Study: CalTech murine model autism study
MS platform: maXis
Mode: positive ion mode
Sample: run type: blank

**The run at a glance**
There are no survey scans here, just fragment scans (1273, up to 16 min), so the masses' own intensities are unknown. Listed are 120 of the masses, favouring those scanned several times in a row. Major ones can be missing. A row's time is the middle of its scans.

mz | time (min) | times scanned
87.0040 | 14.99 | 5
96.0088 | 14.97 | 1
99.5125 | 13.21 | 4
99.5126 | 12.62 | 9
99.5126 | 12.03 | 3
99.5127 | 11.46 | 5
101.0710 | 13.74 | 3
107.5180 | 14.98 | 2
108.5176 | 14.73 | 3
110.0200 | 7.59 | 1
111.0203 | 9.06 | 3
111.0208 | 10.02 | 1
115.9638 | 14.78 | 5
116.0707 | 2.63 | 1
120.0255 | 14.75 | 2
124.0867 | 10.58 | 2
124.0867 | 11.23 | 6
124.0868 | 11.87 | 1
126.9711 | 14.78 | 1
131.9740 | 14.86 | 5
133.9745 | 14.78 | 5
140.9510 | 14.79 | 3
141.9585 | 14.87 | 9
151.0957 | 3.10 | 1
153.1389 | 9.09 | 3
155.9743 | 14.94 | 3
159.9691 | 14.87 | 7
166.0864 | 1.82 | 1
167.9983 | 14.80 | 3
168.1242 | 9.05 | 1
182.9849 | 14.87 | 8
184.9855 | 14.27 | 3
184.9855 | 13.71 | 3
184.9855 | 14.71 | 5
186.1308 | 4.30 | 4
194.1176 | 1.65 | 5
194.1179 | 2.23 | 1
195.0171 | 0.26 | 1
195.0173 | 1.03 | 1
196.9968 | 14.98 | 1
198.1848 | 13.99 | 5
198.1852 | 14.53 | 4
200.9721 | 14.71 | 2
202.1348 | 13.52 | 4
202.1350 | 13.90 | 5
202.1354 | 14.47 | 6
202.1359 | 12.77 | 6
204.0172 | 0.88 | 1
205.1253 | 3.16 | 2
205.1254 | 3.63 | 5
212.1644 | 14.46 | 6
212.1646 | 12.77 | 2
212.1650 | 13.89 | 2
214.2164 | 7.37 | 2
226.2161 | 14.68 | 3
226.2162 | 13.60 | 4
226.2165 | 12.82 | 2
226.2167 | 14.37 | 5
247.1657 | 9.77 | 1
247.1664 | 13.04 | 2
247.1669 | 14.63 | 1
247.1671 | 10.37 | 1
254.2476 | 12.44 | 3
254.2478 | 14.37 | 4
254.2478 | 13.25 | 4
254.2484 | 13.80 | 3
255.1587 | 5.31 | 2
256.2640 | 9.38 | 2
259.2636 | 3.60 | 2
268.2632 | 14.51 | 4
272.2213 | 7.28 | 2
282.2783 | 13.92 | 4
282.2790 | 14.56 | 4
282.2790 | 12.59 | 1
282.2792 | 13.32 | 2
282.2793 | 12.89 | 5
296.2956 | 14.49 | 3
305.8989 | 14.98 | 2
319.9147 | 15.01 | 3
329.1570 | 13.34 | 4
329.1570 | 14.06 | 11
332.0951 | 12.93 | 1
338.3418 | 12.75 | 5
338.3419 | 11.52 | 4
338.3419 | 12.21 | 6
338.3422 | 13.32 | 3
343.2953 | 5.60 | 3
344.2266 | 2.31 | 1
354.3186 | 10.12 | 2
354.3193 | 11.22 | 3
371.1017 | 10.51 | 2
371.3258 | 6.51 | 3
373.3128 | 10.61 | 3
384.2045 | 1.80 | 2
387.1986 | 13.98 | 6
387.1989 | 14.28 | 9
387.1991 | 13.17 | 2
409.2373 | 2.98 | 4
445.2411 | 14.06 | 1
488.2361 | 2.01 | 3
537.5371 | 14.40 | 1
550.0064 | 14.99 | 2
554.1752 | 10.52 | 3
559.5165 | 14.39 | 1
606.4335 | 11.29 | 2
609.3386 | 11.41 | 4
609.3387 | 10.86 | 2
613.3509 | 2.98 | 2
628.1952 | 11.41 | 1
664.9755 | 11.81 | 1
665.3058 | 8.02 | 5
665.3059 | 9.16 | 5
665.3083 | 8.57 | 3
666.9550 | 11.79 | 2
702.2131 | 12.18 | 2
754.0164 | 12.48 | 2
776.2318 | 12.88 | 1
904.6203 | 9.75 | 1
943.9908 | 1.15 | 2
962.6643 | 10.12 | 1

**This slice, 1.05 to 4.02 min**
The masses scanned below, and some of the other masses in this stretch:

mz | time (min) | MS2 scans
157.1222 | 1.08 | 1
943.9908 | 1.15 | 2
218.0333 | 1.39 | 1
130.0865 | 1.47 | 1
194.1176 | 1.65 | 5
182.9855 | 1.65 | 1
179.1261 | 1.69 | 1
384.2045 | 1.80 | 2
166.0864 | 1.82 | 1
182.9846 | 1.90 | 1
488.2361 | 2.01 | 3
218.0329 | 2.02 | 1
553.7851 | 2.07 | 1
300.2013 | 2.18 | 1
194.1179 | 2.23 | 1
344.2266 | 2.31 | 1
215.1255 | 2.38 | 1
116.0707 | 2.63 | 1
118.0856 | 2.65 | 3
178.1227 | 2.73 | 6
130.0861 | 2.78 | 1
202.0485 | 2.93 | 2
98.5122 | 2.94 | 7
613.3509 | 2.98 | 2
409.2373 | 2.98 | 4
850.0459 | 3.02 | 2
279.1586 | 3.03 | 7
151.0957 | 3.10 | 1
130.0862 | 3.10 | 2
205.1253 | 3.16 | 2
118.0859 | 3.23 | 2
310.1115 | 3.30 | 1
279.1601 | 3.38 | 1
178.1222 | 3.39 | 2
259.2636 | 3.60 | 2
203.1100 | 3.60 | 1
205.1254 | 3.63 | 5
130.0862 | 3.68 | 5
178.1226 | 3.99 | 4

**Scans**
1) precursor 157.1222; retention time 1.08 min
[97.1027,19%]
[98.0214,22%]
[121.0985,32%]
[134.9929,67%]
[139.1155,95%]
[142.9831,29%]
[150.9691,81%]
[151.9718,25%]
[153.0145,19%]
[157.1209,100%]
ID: C9H17O2+; most likely C9H16O2 as [M+H]+. No structure assigned. Much of the strong signal is not assigned to this ion.

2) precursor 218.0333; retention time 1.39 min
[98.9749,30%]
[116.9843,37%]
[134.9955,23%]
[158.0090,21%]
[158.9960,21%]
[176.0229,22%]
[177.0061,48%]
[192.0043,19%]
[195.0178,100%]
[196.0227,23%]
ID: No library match. No confident formula. Losses from the precursor: C2H2O to 176.0229.

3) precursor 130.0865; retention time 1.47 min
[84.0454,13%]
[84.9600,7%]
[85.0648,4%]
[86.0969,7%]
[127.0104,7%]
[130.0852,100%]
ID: C6H12NO2+; most likely C6H11NO2 as [M+H]+. No structure assigned.
Peak formulas, by exact mass: 84.0454 C4H6NO+ (C2H6O lost); 85.0648 C5H9O+ (CH3NO lost); 86.0969 C5H12N+ (CO2 lost); 130.0852 C6H12NO2+ (precursor)
Possible structures for C6H11NO2 [M+H]+ (probability): cyclopropyl(ethyl)carbamic acid, CCN(C(=O)O)C1CC1 (12%); not listed (88%)

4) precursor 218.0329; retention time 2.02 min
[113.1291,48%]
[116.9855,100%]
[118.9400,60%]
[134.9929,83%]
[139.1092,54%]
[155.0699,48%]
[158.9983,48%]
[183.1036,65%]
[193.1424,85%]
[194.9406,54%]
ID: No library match. No confident formula.

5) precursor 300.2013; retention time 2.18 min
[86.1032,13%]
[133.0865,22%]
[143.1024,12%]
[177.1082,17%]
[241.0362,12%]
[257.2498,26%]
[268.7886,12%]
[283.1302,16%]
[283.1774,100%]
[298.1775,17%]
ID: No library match. No confident formula.

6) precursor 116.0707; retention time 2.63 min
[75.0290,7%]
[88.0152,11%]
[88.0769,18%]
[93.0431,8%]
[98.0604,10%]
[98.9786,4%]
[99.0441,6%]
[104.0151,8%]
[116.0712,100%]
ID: C5H10NO2+; most likely C5H9NO2 as [M+H]+. No structure assigned.

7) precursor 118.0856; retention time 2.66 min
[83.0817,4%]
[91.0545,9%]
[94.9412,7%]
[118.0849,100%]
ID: Tentative composition C5H12NO2+. This scan alone may not settle the call.

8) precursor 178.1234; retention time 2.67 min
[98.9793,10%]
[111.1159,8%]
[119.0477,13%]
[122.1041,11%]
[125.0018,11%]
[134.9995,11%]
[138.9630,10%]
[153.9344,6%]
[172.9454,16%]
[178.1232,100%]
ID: Tentative composition C11H16NO+. This scan alone may not settle the call.

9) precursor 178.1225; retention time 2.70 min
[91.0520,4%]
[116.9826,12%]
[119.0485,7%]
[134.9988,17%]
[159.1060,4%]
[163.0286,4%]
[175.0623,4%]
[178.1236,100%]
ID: Ion formula C11H16NO+; adduct and structure open. This scan alone may not settle the call.

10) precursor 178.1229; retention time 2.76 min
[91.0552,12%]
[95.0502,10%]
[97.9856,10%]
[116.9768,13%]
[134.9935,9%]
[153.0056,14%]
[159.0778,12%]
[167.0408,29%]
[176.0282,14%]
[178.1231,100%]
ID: Tentative composition C11H16NO+. This scan alone may not settle the call.

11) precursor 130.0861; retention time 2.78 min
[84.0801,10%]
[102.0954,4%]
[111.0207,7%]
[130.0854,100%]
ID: C6H12NO2+; most likely C6H11NO2 as [M+H]+. No structure assigned.

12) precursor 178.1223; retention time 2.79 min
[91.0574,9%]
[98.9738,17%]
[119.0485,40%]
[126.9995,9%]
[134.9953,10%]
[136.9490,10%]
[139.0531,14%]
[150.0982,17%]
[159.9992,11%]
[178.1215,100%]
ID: Tentative composition C11H16NO+.

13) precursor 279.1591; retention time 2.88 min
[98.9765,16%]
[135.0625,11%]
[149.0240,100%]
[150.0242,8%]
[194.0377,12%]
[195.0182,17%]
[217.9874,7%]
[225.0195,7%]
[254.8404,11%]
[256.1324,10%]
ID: C16H23O4+; most likely C16H22O4 as [M+H]+. No structure assigned. Class: Benzene and substituted derivatives.
Peak formulas, by exact mass: 149.0240 C8H5O3+
Possible structures for C16H22O4 [M+H]+ (probability): Dibutyl phthalate, CCCCOC(=O)c1ccccc1C(=O)OCCCC (17%); Diisobutyl phthalate, CC(C)COC(=O)c1ccccc1C(=O)OCC(C)C (3%); not listed (80%)

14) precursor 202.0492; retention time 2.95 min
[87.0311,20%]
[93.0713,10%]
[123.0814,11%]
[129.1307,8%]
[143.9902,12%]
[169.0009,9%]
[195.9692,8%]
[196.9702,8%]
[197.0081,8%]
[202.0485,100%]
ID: Tentative composition C9H9NNaO3+. Another ion of the same compound would help confirm this.

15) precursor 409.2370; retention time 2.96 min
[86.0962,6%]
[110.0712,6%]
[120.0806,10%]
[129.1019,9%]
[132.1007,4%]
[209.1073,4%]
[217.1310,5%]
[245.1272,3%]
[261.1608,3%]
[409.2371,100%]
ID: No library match. No confident formula.

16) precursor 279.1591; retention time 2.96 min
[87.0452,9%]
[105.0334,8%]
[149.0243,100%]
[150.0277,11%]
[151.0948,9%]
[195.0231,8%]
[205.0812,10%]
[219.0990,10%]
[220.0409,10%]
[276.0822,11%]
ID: Tentatively Dibutyl phthalate, CCCCOC(=O)c1ccccc1C(=O)OCCCC or a related isomer (C16H22O4, [M+H]+).
Peak formulas, by exact mass: 105.0334 C7H5O+; 149.0243 C8H5O3+; 151.0948 C6H15O4+
Possible structures for C16H22O4 [M+H]+ (probability): Dibutyl phthalate, CCCCOC(=O)c1ccccc1C(=O)OCCCC (24%); Butyl isobutyl phthalate, CCCCOC(=O)c1ccccc1C(=O)OCC(C)C (7%); not listed (69%)

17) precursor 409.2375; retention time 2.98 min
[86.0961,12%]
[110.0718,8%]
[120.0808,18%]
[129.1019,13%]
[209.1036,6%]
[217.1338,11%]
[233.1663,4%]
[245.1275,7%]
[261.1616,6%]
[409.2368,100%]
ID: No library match. No confident formula.

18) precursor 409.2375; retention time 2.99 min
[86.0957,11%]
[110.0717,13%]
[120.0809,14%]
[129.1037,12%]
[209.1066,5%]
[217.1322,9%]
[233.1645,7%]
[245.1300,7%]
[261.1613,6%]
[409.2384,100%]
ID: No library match. No confident formula.

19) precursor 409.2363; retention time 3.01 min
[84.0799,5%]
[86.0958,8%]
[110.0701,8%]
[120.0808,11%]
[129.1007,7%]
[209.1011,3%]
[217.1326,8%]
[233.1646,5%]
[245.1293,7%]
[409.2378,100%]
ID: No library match. No confident formula.

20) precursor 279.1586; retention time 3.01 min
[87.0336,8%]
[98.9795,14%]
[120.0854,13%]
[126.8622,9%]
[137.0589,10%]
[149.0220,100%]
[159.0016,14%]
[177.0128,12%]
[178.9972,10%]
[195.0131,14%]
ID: C16H23O4+; most likely C16H22O4 as [M+H]+. No structure assigned.
Peak formulas, by exact mass: 137.0589 C8H9O2+; 149.0220 C8H5O3+

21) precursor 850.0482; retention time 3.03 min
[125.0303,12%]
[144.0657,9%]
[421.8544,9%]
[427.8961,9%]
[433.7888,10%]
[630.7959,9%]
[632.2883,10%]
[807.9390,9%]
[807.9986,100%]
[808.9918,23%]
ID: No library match. No confident formula. Losses from the precursor: C3H6 to 807.9986.

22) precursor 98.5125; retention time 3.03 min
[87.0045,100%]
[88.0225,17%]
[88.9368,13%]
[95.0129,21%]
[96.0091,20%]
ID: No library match. No confident formula.

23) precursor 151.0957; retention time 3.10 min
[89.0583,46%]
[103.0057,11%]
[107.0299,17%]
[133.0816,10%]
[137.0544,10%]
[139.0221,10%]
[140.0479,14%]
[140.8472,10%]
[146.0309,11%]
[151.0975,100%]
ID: Tentative composition C6H15O4+.

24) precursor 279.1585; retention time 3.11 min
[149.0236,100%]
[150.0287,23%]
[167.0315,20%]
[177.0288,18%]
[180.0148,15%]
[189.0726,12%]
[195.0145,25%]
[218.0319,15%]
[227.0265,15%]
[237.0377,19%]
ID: C16H23O4+; most likely C16H22O4 as [M+H]+. No structure assigned. Much of the strong signal is not assigned to this ion.

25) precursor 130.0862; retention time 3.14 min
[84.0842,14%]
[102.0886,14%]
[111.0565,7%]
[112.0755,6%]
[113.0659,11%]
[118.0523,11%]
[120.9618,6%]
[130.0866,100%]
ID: Ion formula C6H12NO2+; adduct and structure open.

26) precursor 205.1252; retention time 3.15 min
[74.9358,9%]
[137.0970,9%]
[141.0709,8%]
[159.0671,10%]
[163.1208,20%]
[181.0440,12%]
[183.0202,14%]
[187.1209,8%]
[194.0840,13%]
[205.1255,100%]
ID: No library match. No confident formula.

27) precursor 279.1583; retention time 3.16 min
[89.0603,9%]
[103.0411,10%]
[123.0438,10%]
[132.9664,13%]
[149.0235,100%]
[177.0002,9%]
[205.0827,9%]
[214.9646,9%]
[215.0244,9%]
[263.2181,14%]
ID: Tentatively Dibutyl phthalate, CCCCOC(=O)c1ccccc1C(=O)OCCCC or a related isomer (C16H22O4, [M+H]+).
Peak formulas, by exact mass: 123.0438 C7H7O2+; 149.0235 C8H5O3+
Possible structures for C16H22O4 [M+H]+ (probability): Dibutyl phthalate, CCCCOC(=O)c1ccccc1C(=O)OCCCC (17%); 2-O-butan-2-yl 1-O-butyl benzene-1,2-dicarboxylate, CCCCOC(=O)c1ccccc1C(=O)OC(C)CC (5%); Dibutyl terephthalate, CCCCOC(=O)c1ccc(C(=O)OCCCC)cc1 (3%); Diisobutyl phthalate, CC(C)COC(=O)c1ccccc1C(=O)OCC(C)C (3%); Octyl hydrogen phthalate, CCCCCCCCOC(=O)c1ccccc1C(=O)O (3%); not listed (69%)

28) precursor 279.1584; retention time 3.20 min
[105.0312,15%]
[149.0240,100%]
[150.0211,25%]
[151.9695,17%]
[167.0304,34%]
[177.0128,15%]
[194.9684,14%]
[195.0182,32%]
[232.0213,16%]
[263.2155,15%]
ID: Tentative composition C16H23O4+. Much of the strong signal is not assigned to this ion.

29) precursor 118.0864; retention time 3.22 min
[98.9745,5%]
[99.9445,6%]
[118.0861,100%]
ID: Tentative composition C5H12NO2+. This scan alone may not settle the call.

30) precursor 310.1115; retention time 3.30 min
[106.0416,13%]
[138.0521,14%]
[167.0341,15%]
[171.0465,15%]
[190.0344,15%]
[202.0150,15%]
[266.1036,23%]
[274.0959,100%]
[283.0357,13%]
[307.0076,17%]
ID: Tentative composition C11H20NO9+. Much of the strong signal is not assigned to this ion.

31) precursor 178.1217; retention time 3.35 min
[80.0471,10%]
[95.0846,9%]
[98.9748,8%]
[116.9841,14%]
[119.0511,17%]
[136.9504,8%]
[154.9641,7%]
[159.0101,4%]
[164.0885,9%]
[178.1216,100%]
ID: Tentative composition C11H16NO+. This scan alone may not settle the call.

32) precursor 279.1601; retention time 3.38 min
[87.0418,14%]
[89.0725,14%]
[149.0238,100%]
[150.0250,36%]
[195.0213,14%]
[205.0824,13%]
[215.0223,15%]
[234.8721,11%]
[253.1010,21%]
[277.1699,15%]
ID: Tentatively Dibutyl phthalate, CCCCOC(=O)c1ccccc1C(=O)OCCCC or a related isomer (C16H22O4, [M+H]+). Much of the strong signal is not assigned to this ion.

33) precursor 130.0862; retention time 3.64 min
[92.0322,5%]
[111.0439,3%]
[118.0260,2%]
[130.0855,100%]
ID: Ion formula C6H12NO2+; adduct and structure open.

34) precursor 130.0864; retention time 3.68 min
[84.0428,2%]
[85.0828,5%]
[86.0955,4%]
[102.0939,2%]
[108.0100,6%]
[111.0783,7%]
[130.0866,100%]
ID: C6H12NO2+; most likely C6H11NO2 as [M+H]+. No structure assigned.

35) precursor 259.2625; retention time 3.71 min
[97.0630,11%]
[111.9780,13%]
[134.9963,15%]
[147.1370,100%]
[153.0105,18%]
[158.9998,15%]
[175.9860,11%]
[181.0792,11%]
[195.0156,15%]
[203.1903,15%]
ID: Tentative composition C16H35O2+. Much of the strong signal is not assigned to this ion.

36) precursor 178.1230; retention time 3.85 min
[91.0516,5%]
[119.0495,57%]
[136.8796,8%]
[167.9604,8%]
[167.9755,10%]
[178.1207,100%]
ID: Ion formula C11H16NO+; adduct and structure open.
Peak formulas, by exact mass: 119.0495 C8H7O+ (C3H9N lost); 178.1207 C11H16NO+ (precursor)

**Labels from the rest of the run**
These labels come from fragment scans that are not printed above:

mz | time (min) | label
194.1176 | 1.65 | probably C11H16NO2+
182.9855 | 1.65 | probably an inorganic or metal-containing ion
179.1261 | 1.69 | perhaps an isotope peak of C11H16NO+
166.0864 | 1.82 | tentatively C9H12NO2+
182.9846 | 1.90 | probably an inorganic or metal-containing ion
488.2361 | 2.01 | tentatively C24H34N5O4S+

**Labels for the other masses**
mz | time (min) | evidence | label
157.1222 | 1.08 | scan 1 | probably C9H16O2 [M+H]+ (the spectrum may be mixed)
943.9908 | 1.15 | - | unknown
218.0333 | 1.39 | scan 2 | unknown
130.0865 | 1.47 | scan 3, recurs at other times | probably C6H11NO2 [M+H]+ (perhaps background, or a peak's tail)
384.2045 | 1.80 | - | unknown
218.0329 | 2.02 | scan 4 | unknown
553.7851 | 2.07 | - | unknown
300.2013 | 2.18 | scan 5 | unknown
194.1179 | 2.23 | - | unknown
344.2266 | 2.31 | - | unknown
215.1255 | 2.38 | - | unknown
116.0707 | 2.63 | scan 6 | probably C5H9NO2 [M+H]+
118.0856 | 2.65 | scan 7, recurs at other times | tentatively C5H12NO2+ (perhaps background, or a peak's tail)
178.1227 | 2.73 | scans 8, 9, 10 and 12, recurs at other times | tentatively C11H16NO+ (perhaps background, or a peak's tail)
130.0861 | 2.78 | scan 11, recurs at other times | probably C6H11NO2 [M+H]+ (perhaps background, or a peak's tail)
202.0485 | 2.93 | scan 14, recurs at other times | tentatively C9H9NNaO3+ (perhaps background, or a peak's tail)
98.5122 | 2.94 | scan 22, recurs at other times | unknown (perhaps background, or a peak's tail)
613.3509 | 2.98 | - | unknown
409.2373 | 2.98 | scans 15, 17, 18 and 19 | unknown
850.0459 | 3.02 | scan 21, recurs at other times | unknown (perhaps background, or a peak's tail)
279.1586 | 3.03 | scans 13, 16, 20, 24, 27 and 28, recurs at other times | tentatively Dibutyl phthalate or an isomer, C16H22O4 [M+H]+, usually a lab contaminant (perhaps background, or a peak's tail)
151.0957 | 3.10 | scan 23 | tentatively C6H15O4+
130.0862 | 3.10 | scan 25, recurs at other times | probably C6H12NO2+ (perhaps background, or a peak's tail)
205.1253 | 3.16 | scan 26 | unknown
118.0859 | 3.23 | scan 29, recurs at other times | tentatively C5H12NO2+ (perhaps background, or a peak's tail)
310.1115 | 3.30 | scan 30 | tentatively C11H20NO9+ (the spectrum may be mixed)
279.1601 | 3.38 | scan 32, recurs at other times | tentatively Dibutyl phthalate or an isomer, C16H22O4 [M+H]+ (the spectrum may be mixed), usually a lab contaminant (perhaps background, or a peak's tail)
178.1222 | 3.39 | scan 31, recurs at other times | tentatively C11H16NO+ (perhaps background, or a peak's tail)
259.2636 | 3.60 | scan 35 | tentatively C16H35O2+ (the spectrum may be mixed)
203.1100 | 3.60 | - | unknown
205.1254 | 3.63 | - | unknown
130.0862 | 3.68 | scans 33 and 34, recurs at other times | probably C6H11NO2 [M+H]+ (perhaps background, or a peak's tail)
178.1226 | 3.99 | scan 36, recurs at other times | C11H16NO+ (perhaps background, or a peak's tail)